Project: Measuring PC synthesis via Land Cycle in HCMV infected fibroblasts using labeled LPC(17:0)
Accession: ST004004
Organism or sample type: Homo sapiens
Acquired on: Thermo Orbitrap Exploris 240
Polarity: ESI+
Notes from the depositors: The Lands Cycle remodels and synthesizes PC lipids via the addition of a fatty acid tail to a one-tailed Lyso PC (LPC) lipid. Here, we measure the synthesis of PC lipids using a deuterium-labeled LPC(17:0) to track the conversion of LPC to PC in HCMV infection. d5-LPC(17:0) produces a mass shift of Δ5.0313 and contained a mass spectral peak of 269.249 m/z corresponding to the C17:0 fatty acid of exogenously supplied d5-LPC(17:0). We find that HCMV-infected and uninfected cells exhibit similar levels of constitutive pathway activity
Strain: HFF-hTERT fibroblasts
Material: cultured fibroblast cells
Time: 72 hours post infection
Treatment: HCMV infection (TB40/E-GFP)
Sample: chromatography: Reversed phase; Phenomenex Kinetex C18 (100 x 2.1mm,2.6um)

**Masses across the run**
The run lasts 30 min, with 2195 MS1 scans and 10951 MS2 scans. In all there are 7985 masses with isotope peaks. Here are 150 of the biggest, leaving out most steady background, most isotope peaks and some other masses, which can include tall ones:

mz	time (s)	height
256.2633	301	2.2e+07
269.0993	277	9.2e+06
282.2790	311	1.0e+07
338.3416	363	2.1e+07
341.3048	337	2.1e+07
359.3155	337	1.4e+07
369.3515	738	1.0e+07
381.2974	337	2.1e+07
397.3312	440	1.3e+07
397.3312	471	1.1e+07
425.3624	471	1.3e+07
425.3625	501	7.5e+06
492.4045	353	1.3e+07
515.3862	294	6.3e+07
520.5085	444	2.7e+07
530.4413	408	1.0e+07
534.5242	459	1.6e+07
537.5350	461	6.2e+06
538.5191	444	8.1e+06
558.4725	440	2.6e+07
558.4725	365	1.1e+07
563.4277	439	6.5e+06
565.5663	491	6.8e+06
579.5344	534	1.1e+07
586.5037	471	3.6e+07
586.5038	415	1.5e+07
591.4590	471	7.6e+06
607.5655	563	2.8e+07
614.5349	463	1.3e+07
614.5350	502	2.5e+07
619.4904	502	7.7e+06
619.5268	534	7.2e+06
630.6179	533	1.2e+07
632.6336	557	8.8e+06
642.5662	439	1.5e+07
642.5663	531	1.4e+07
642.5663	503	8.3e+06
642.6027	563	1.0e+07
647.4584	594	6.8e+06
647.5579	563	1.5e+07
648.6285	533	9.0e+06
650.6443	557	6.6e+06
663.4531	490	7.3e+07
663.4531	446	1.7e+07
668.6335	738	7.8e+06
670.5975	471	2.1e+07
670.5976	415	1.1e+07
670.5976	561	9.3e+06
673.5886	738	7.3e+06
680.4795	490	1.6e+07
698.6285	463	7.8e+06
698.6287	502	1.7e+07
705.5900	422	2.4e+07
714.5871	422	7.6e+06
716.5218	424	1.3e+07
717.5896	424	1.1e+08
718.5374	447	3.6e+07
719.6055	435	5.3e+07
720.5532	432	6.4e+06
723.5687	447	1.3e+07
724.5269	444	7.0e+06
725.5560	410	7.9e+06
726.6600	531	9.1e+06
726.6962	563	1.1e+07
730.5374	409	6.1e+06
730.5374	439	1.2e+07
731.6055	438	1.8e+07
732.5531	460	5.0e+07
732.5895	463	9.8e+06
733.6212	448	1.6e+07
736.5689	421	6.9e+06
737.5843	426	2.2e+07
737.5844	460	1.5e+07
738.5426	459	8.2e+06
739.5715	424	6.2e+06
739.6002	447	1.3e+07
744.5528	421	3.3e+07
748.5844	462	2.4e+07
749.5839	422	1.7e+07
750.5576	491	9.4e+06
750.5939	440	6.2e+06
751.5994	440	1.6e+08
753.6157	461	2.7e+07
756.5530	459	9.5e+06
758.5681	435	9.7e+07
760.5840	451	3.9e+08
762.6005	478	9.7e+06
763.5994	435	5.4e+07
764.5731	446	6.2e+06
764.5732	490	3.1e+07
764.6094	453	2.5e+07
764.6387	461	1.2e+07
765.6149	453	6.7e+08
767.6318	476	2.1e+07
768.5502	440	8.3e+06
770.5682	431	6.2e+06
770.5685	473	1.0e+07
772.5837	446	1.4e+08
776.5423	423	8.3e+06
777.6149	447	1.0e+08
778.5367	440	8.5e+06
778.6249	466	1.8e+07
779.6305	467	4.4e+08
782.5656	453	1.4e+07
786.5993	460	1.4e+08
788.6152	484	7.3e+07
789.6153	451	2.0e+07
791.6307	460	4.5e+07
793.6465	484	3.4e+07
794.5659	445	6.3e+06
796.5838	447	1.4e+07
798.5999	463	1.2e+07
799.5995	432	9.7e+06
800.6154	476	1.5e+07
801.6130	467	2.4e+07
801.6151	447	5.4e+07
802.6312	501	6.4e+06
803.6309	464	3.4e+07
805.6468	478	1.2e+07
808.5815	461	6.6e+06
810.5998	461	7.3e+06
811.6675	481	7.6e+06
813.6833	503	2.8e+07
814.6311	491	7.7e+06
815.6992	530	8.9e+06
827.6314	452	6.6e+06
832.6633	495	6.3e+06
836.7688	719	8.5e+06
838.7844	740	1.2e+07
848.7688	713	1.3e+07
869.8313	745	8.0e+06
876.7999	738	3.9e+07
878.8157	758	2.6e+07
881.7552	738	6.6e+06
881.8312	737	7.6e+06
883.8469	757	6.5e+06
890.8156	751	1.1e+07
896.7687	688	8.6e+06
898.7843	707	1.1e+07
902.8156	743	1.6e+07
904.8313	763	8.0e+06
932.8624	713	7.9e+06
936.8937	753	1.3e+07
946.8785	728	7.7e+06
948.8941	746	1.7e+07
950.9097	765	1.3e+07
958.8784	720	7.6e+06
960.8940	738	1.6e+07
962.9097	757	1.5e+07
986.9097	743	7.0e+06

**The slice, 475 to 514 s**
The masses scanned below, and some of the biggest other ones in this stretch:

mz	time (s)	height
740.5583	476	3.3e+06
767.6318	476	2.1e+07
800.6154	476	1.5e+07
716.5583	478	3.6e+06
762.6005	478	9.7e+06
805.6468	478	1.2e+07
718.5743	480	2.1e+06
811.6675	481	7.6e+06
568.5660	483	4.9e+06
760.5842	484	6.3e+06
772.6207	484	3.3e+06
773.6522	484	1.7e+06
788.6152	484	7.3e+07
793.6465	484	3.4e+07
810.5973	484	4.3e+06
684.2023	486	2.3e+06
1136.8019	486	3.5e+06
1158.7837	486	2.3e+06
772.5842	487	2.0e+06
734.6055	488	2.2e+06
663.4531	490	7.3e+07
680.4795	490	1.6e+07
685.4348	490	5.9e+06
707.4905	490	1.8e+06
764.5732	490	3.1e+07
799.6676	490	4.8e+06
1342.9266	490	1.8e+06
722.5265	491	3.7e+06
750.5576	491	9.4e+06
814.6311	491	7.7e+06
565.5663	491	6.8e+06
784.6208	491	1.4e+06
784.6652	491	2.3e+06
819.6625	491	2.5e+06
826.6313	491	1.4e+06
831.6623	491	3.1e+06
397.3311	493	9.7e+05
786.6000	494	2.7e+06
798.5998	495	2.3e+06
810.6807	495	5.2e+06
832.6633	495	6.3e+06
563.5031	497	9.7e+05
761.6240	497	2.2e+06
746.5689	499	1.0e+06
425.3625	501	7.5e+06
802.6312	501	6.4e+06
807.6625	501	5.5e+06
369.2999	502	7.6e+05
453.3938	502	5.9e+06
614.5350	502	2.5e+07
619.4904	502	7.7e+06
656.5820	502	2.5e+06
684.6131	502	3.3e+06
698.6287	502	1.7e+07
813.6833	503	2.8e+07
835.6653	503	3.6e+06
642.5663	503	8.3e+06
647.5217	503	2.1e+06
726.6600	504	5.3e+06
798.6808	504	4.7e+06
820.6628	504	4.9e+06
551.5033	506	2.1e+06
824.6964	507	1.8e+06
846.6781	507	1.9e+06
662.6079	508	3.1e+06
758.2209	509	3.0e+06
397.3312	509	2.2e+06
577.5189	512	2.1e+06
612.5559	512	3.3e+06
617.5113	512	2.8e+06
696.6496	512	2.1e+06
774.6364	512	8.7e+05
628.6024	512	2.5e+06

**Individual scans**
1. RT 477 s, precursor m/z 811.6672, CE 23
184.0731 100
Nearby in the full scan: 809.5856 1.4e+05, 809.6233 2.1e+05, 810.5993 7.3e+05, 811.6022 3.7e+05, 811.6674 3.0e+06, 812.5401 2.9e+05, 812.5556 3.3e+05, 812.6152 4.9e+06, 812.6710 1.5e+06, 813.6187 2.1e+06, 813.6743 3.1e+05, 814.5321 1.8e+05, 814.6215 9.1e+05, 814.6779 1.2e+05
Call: Level 3: SM 42:3;O2 | C47H91N2O6P | [M+H]+.
Fragment ions:
184.0731: C5H15NO4P+

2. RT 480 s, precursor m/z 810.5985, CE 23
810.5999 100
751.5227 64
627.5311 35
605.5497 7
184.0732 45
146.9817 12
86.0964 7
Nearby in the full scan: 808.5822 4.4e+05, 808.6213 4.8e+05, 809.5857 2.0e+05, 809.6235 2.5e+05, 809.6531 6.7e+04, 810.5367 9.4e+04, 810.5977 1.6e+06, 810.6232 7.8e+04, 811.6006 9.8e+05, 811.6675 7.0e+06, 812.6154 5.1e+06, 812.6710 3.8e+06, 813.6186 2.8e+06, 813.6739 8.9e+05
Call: Composition C44H86NNaO8P+; not identified further. Confidence 0.95.
Fragment ions:
810.5999: C44H86NNaO8P+ precursor
751.5227: C41H77NaO8P+ loss of C3H9N
627.5311: C39H72NaO4+
146.9817: C2H5NaO4P+
86.0964: C5H12N+

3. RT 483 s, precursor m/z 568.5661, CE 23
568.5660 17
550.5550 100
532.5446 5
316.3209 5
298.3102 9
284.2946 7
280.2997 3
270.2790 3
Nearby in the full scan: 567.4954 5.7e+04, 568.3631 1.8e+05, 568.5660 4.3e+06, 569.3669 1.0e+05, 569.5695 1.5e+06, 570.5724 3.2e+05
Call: [M+H]+ of Cer 36:0;O2, C36H73NO3; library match, given at the level the spectrum supports. Only the total of carbons and double bonds is known.
Fragment ions:
568.5660: C36H74NO3+ precursor
550.5550: C36H72NO2+ loss of H2O
532.5446: C36H70NO+ loss of 2 H2O
284.2946: C18H38NO+

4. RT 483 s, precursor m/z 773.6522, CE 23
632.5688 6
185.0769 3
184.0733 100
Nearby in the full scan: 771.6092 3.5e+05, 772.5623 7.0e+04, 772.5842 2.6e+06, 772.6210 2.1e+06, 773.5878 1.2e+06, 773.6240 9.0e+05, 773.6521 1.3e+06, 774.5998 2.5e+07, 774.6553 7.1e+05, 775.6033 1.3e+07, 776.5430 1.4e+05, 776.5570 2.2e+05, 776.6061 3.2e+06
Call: [M+H]+ of SM 39:1;O2, C44H89N2O6P. Confidence 0.97.
Fragment ions:
184.0733: C5H15NO4P+

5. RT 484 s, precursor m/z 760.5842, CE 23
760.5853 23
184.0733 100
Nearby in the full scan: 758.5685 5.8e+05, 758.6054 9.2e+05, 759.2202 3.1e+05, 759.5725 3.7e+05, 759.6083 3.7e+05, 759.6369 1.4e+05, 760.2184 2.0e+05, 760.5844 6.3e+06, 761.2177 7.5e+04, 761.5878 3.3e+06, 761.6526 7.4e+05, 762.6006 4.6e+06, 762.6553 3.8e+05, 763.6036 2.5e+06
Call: Ion C42H83NO8P+, likely [M+H]+ of C42H82NO8P; structure open. Confidence 0.96.
Fragment ions:
760.5853: C42H83NO8P+ precursor
184.0733: C5H15NO4P+

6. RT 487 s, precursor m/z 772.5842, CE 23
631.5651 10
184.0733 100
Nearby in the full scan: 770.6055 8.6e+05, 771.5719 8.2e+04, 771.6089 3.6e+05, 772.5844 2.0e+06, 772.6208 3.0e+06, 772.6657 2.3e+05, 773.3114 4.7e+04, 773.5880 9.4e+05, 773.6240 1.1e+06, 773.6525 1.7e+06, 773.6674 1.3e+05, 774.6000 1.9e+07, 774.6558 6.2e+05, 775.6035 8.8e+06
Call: Composition C43H83NO8P+; not identified further. Confidence 1.00.
Fragment ions:
631.5651: C41H75O4+
184.0733: C5H15NO4P+

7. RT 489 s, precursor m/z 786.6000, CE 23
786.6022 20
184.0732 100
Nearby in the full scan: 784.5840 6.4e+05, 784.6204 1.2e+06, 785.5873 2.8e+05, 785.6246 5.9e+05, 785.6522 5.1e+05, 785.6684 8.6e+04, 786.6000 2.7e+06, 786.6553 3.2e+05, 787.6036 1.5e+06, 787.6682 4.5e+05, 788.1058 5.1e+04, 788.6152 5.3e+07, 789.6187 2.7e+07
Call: Composition C44H85NO8P+; not identified further. Confidence 0.96.
Fragment ions:
786.6022: C44H85NO8P+ precursor
184.0732: C5H15NO4P+

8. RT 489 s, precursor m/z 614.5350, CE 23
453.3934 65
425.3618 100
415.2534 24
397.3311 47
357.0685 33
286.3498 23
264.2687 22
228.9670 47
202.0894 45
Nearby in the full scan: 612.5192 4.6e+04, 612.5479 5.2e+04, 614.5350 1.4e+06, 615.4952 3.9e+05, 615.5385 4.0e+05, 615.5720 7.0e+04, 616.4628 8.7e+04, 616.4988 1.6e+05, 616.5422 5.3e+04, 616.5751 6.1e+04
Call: Composition C36H72NO6+; not identified further. Confidence 1.00. Class: Glycerolipids.
Fragment ions:
453.3934: C28H53O4+
425.3618: C26H49O4+
397.3311: C24H45O4+
264.2687: C18H34N+

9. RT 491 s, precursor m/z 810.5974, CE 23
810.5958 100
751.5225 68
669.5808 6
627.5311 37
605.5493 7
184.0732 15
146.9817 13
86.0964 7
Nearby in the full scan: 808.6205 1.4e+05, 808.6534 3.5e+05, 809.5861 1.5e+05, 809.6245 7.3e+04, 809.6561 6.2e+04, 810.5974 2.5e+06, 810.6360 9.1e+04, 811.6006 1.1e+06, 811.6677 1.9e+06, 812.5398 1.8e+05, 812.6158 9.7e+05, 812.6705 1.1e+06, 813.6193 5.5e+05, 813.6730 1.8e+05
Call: Composition C44H86NNaO8P+; not identified further. This ion alone may not settle the call. Confidence 0.98.
Fragment ions:
810.5958: C44H86NNaO8P+ precursor
751.5225: C41H77NaO8P+ loss of C3H9N
669.5808: C42H78NaO4+
627.5311: C39H72NaO4+
146.9817: C2H5NaO4P+
86.0964: C5H12N+

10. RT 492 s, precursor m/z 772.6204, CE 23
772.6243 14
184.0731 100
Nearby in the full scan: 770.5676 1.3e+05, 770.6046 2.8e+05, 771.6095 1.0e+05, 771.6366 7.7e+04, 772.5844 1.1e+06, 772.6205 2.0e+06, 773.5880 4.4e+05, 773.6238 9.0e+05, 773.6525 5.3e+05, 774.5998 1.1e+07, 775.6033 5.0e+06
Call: [M+H]+ of PC O-36:2, C44H86NO7P. Confidence 0.99.
Fragment ions:
772.6243: C44H87NO7P+ precursor
184.0731: C5H15NO4P+

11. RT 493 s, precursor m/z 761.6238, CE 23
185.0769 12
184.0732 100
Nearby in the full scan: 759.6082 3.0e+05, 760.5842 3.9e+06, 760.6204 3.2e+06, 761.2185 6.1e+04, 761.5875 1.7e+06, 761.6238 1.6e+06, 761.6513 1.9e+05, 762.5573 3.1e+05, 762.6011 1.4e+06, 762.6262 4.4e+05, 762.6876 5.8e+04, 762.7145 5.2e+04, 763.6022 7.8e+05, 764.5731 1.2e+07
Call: Probably PC O-35:1, C43H86NO7P, as [M+H]+. The selected precursor is its M+1 isotope peak. Confidence 0.82. The spectrum may be mixed.

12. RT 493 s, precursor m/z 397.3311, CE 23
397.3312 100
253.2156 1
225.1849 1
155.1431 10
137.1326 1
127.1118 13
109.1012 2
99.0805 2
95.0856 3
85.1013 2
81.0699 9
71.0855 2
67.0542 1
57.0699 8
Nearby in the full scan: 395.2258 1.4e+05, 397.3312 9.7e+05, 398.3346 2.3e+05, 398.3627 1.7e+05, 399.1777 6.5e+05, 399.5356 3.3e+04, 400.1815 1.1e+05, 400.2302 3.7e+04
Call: Composition C24H45O4+; not identified further. Confidence 0.99.
Fragment ions:
397.3312: C24H45O4+ precursor
253.2156: C16H29O2+
225.1849: C14H25O2+
155.1431: C10H19O+
137.1326: C10H17+
127.1118: C8H15O+
109.1012: C8H13+
99.0805: C6H11O+
95.0856: C7H11+
85.1013: C6H13+
81.0699: C6H9+
71.0855: C5H11+
67.0542: C5H7+
57.0699: C4H9+

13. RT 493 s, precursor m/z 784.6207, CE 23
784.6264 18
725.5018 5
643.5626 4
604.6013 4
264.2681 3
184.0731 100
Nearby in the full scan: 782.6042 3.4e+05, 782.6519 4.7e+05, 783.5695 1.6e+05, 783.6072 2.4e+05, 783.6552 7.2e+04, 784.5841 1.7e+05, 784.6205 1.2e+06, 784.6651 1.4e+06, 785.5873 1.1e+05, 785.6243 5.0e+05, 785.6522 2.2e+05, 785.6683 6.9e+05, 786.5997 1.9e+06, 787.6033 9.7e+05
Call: Ion C45H87NO7P+, likely [M+H]+ of C45H86NO7P; structure open. Confidence 0.92. Class: Glycerophospholipids.
Fragment ions:
784.6264: C45H87NO7P+ precursor
184.0731: C5H15NO4P+

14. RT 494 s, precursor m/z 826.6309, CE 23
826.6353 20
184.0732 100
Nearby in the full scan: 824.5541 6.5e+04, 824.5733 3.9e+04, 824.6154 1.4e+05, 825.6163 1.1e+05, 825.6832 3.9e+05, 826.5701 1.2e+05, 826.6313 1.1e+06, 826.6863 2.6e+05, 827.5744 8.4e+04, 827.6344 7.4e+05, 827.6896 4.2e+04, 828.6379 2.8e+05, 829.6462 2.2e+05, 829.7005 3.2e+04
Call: Ion C47H89NO8P+, likely [M+H]+ of C47H88NO8P; structure open. Confidence 0.82. Class: Glycerophospholipids.
Fragment ions:
826.6353: C47H89NO8P+ precursor
184.0732: C5H15NO4P+

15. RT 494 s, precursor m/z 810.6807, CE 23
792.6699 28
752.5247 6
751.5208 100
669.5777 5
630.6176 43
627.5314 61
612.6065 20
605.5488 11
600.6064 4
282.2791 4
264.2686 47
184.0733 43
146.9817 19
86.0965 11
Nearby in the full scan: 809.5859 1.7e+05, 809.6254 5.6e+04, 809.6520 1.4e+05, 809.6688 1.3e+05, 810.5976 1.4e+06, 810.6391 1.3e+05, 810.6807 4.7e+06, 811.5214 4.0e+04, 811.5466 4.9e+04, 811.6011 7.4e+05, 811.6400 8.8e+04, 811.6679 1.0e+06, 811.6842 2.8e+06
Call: Lipid: HexCer 18:1;O2/24:1 (C48H91NO8, [M+H]+). Double-bond positions are not determined.
Fragment ions:
792.6699: C48H90NO7+ loss of H2O
630.6176: C42H80NO2+
612.6065: C42H78NO+
605.5488: C39H73O4+
600.6064: C41H78NO+
282.2791: C18H36NO+
264.2686: C18H34N+

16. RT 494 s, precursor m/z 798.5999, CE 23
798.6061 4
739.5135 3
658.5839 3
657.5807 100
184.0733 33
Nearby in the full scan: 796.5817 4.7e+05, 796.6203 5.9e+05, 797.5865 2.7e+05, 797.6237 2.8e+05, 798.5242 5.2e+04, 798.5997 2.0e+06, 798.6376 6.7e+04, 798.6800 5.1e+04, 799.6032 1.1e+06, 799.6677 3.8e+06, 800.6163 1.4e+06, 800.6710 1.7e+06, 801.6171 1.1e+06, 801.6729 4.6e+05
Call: Composition C45H85NO8P+; not identified further. Confidence 0.99.
Fragment ions:
798.6061: C45H85NO8P+ precursor
657.5807: C43H77O4+
184.0733: C5H15NO4P+

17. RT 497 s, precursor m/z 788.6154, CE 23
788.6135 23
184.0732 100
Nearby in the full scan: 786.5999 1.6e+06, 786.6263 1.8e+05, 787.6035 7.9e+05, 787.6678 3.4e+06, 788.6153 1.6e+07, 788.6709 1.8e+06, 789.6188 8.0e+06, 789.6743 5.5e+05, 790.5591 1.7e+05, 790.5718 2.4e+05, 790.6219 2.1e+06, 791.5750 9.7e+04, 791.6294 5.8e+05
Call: [M+H]+ of PC 36:1, C44H86NO8P. Confidence 0.95.
Fragment ions:
788.6135: C44H87NO8P+ precursor
184.0732: C5H15NO4P+

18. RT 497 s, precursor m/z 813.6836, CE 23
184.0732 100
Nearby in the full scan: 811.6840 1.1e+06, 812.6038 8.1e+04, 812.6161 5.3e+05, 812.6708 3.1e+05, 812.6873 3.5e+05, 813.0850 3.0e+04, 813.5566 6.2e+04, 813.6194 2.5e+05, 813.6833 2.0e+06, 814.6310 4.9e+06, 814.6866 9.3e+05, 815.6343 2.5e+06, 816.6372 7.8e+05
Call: [M+H]+ of SM 42:2;O2, C47H93N2O6P. Confidence 0.91.
Fragment ions:
184.0732: C5H15NO4P+

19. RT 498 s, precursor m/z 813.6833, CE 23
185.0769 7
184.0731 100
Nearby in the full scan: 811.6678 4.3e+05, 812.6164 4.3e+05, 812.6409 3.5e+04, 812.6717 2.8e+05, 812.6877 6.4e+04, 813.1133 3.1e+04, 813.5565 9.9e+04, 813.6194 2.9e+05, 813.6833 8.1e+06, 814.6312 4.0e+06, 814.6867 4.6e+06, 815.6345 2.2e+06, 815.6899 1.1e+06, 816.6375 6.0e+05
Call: Ion C47H94N2O6P+, likely [M+H]+ of C47H93N2O6P; structure open. Confidence 0.97. Class: Sphingolipids.
Fragment ions:
184.0731: C5H15NO4P+

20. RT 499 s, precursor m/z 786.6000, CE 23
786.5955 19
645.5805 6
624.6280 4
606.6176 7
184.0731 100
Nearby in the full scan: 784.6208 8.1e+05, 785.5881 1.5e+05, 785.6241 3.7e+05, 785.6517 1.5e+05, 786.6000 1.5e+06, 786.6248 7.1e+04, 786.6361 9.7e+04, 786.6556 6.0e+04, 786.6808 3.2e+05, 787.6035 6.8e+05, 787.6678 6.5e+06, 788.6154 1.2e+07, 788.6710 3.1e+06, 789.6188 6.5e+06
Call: Composition C44H85NO8P+; not identified further. Confidence 0.96.
Fragment ions:
786.5955: C44H85NO8P+ precursor
645.5805: C42H77O4+
606.6176: C40H80NO2+
184.0731: C5H15NO4P+

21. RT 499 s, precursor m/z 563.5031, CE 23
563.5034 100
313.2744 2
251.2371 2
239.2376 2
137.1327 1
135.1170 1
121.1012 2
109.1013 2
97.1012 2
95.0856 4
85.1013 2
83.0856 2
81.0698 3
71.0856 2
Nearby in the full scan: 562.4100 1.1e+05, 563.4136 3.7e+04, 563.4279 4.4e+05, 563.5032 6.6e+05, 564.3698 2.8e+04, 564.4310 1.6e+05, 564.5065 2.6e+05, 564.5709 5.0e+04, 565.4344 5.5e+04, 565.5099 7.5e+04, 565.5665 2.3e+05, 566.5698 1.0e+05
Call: Ion formula probably C36H67O4+.
Fragment ions:
563.5034: C36H67O4+ precursor
313.2744: C19H37O3+
251.2371: C17H31O+
239.2376: C16H31O+
137.1327: C10H17+
135.1170: C10H15+
121.1012: C9H13+
109.1013: C8H13+
97.1012: C7H13+
95.0856: C7H11+
85.1013: C6H13+
83.0856: C6H11+
81.0698: C6H9+
71.0856: C5H11+

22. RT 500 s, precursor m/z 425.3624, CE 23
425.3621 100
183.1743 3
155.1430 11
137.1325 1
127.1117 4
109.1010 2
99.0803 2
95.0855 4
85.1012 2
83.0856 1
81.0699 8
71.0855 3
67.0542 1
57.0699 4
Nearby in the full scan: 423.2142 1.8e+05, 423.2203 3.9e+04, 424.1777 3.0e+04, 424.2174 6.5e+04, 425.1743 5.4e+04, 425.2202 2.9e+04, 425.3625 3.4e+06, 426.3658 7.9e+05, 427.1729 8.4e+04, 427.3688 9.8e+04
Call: Comes out with scan 8, whose fragments include this mass, so it may be a piece formed before the scan. From this scan alone: Composition C26H49O4+; not identified further. May be an in-source fragment. Confidence 1.00.
Fragment ions:
425.3621: C26H49O4+ precursor
183.1743: C12H23O+
155.1430: C10H19O+
137.1325: C10H17+
127.1117: C8H15O+
109.1010: C8H13+
99.0803: C6H11O+
95.0855: C7H11+
85.1012: C6H13+
83.0856: C6H11+
81.0699: C6H9+
71.0855: C5H11+
67.0542: C5H7+
57.0699: C4H9+

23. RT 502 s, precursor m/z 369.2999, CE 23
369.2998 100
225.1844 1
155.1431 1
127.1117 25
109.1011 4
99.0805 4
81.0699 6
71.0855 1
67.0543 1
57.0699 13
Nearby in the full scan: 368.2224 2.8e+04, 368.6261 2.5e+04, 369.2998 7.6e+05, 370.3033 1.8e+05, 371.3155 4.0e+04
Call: Composition C22H41O4+; not identified further. Confidence 1.00. Class: Fatty Acyls. May be an in-source fragment.
Fragment ions:
369.2998: C22H41O4+ precursor
225.1844: C14H25O2+
127.1117: C8H15O+
109.1011: C8H13+
99.0805: C6H11O+
81.0699: C6H9+
67.0543: C5H7+
57.0699: C4H9+

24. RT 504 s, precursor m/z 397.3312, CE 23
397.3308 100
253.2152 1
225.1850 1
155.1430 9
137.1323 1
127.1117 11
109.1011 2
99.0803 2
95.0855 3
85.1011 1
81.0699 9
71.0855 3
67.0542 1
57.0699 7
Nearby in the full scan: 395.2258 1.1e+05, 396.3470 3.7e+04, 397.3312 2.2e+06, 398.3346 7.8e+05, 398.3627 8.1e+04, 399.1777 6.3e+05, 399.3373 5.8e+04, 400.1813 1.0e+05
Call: Composition C24H45O4+; not identified further. May be an in-source fragment. Confidence 0.99.
Fragment ions:
397.3308: C24H45O4+ precursor
253.2152: C16H29O2+
225.1850: C14H25O2+
155.1430: C10H19O+
137.1323: C10H17+
127.1117: C8H15O+
109.1011: C8H13+
99.0803: C6H11O+
95.0855: C7H11+
85.1011: C6H13+
81.0699: C6H9+
71.0855: C5H11+
67.0542: C5H7+
57.0699: C4H9+

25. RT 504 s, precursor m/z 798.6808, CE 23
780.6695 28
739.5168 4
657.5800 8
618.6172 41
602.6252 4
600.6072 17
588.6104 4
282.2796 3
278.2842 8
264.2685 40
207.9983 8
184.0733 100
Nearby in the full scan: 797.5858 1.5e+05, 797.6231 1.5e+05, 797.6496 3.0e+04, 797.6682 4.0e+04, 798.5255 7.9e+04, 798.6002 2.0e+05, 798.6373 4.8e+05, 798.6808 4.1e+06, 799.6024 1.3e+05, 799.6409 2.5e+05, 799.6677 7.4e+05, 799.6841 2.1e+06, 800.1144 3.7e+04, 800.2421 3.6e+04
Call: Fragments are those of a hexosylceramide. Mass fits HexCer 18:1;O2/23:0, C47H91NO8, as [M+H]+. Double-bond positions are not determined.
Fragment ions:
780.6695: C47H90NO7+ loss of H2O
618.6172: C41H80NO2+
602.6252: C41H80NO+
600.6072: C41H78NO+
278.2842: C19H36N+
264.2685: C18H34N+

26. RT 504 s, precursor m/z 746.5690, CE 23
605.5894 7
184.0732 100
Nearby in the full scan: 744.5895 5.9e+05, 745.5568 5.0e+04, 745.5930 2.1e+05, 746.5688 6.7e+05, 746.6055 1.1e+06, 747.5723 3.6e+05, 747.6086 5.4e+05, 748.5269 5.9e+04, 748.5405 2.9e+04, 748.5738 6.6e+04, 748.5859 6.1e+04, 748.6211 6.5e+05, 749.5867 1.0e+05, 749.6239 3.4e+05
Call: Ion C41H81NO8P+, likely [M+H]+ of C41H80NO8P; structure open. Confidence 0.96.
Fragment ions:
184.0732: C5H15NO4P+

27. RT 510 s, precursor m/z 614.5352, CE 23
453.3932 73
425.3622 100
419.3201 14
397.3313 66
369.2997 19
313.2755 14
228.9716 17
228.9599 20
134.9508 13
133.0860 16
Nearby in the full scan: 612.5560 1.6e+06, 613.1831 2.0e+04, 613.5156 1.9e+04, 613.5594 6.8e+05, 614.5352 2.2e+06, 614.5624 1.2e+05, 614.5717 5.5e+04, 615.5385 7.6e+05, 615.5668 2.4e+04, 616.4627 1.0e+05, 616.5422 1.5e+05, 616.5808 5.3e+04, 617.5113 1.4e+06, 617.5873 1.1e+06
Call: Ion formula probably C36H72NO6+.
Fragment ions:
453.3932: C28H53O4+
425.3622: C26H49O4+
397.3313: C24H45O4+
369.2997: C22H41O4+
313.2755: C22H35N+•

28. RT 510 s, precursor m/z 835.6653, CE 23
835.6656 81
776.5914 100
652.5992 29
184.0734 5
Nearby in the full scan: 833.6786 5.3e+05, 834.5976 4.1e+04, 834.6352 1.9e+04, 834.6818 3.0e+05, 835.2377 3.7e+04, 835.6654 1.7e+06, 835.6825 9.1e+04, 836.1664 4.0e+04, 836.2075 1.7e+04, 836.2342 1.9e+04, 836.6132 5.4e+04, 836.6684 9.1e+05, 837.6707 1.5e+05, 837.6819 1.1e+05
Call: This mass peaks at the same time as that of scan 18, and the two masses fit one molecule, C47H93N2O6P, as [M+H]+ there and [M+Na]+ here. [M+Na]+ of SM 42:2;O2, C47H93N2O6P. Confidence 0.97.
Fragment ions:
835.6656: C47H93N2NaO6P+ precursor
776.5914: C44H84NNaO6P+ loss of C3H9N
652.5992: C42H79NNaO2+

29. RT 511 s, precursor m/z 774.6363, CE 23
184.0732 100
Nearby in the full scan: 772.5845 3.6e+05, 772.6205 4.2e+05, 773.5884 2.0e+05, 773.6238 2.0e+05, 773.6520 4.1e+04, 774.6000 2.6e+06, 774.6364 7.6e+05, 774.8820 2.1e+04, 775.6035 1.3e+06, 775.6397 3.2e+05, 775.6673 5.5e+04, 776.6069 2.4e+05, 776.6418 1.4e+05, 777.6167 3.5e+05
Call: Ion C44H89NO7P+, likely [M+H]+ of C44H88NO7P; structure open. Confidence 0.95. Class: Glycerophospholipids.
Fragment ions:
184.0732: C5H15NO4P+

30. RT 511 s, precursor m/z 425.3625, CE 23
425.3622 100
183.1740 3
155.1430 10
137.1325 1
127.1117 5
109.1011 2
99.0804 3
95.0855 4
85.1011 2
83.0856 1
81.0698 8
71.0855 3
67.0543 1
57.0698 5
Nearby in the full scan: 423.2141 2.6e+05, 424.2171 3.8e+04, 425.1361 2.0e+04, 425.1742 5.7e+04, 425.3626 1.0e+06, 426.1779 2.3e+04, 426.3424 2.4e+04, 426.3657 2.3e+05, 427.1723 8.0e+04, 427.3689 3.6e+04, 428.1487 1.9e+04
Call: This mass peaks at the same time as that of scan 8, whose fragments include this mass, so it may be a piece broken off in the ion source. From this scan alone: Composition C26H49O4+; not identified further. May be an in-source fragment. Confidence 1.00.
Fragment ions:
425.3622: C26H49O4+ precursor
183.1740: C12H23O+
155.1430: C10H19O+
137.1325: C10H17+
127.1117: C8H15O+
109.1011: C8H13+
99.0804: C6H11O+
95.0855: C7H11+
85.1011: C6H13+
83.0856: C6H11+
81.0698: C6H9+
71.0855: C5H11+
67.0543: C5H7+
57.0698: C4H9+

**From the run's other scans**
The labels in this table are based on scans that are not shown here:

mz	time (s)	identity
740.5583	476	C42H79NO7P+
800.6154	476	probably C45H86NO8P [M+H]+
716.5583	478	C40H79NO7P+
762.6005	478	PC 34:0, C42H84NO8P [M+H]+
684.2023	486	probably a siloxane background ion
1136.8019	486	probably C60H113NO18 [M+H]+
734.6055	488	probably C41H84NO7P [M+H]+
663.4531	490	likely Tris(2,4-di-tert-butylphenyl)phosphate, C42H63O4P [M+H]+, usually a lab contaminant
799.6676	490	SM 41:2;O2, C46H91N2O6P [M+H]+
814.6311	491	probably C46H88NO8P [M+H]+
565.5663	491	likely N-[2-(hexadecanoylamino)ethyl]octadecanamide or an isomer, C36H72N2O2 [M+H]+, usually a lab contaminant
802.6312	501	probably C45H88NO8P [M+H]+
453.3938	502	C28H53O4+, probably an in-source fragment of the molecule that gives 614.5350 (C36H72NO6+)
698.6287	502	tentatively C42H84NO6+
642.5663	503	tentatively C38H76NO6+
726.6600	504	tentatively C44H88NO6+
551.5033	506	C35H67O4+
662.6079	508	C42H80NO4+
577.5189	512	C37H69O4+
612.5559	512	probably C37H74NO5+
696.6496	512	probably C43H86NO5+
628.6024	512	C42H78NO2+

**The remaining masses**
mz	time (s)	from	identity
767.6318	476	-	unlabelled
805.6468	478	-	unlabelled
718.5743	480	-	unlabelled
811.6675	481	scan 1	SM 42:3;O2, C47H91N2O6P [M+H]+
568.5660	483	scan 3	putatively Cer 36:0;O2, C36H73NO3 [M+H]+
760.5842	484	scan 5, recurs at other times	probably C42H82NO8P [M+H]+ (perhaps background, or a peak's tail)
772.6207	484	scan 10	PC O-36:2, C44H86NO7P [M+H]+
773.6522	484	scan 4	SM 39:1;O2, C44H89N2O6P [M+H]+
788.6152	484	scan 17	PC 36:1, C44H86NO8P [M+H]+
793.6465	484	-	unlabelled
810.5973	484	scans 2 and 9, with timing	probably [M+Na]+ of the molecule that gives 788.6152 (PC 36:1)
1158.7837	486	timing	probably [M+Na]+ of the molecule that gives 1136.8019 (C60H113NO18)
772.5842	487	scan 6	C43H83NO8P+
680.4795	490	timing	probably [M+NH4]+ of the molecule that gives 663.4531 (likely Tris(2,4-di-tert-butylphenyl)phosphate), usually a lab contaminant
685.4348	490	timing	probably [M+Na]+ of the molecule that gives 663.4531 (likely Tris(2,4-di-tert-butylphenyl)phosphate), usually a lab contaminant
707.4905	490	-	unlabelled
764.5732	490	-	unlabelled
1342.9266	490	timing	probably [2M+NH4]+ of the molecule that gives 663.4531 (likely Tris(2,4-di-tert-butylphenyl)phosphate), usually a lab contaminant
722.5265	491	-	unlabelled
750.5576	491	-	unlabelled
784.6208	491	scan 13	probably C45H86NO7P [M+H]+
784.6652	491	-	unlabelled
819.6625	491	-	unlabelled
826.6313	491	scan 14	probably C47H88NO8P [M+H]+
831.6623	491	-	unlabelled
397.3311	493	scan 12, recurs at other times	C24H45O4+ (perhaps background, or a peak's tail)
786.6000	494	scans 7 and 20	C44H85NO8P+
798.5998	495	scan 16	C45H85NO8P+
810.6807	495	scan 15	HexCer 18:1;O2/24:1, C48H91NO8 [M+H]+
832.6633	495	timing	probably [M+Na]+ of the molecule that gives 810.6807 (HexCer 18:1;O2/24:1)
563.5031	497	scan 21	tentatively C36H67O4+
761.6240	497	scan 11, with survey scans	probably an isotope peak of 760.6207
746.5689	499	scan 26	probably C41H80NO8P [M+H]+
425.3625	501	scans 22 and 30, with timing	C26H49O4+, probably an in-source fragment of the molecule that gives 614.5350 (C36H72NO6+)
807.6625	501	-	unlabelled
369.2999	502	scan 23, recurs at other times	C22H41O4+ (perhaps background, or a peak's tail)
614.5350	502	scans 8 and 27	C36H72NO6+
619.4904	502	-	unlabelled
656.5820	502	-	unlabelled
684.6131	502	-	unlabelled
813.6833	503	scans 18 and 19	SM 42:2;O2, C47H93N2O6P [M+H]+
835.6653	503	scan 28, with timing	probably [M+Na]+ of the molecule that gives 813.6833 (SM 42:2;O2)
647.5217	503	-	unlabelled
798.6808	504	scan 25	HexCer 18:1;O2/23:0, C47H91NO8 [M+H]+
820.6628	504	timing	probably [M+Na]+ of the molecule that gives 798.6808 (HexCer 18:1;O2/23:0)
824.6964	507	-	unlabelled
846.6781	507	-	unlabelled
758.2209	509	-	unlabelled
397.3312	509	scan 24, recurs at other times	C24H45O4+ (perhaps background, or a peak's tail)
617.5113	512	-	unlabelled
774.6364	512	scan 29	probably C44H88NO7P [M+H]+

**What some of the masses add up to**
- At 484 s, 2 masses probably come from one molecule, PC 36:1 (C44H86NO8P): 788.6152 [M+H]+ and 810.5973 [M+Na]+.
- At 486 s, 2 masses probably come from one molecule, C60H113NO18: 1136.8019 [M+H]+ and 1158.7837 [M+Na]+.
- At 490 s, 4 masses probably come from one molecule, likely Tris(2,4-di-tert-butylphenyl)phosphate (C42H63O4P), usually a lab contaminant: 663.4531 [M+H]+, 685.4348 [M+Na]+, 680.4795 [M+NH4]+ and 1342.9266 [2M+NH4]+.
- At 495 s, 2 masses probably come from one molecule, HexCer 18:1;O2/24:1 (C48H91NO8): 810.6807 [M+H]+ and 832.6633 [M+Na]+.
- At 503 s, 2 masses probably come from one molecule, SM 42:2;O2 (C47H93N2O6P): 813.6833 [M+H]+ and 835.6653 [M+Na]+.
- At 504 s, 2 masses probably come from one molecule, HexCer 18:1;O2/23:0 (C47H91NO8): 798.6808 [M+H]+ and 820.6628 [M+Na]+.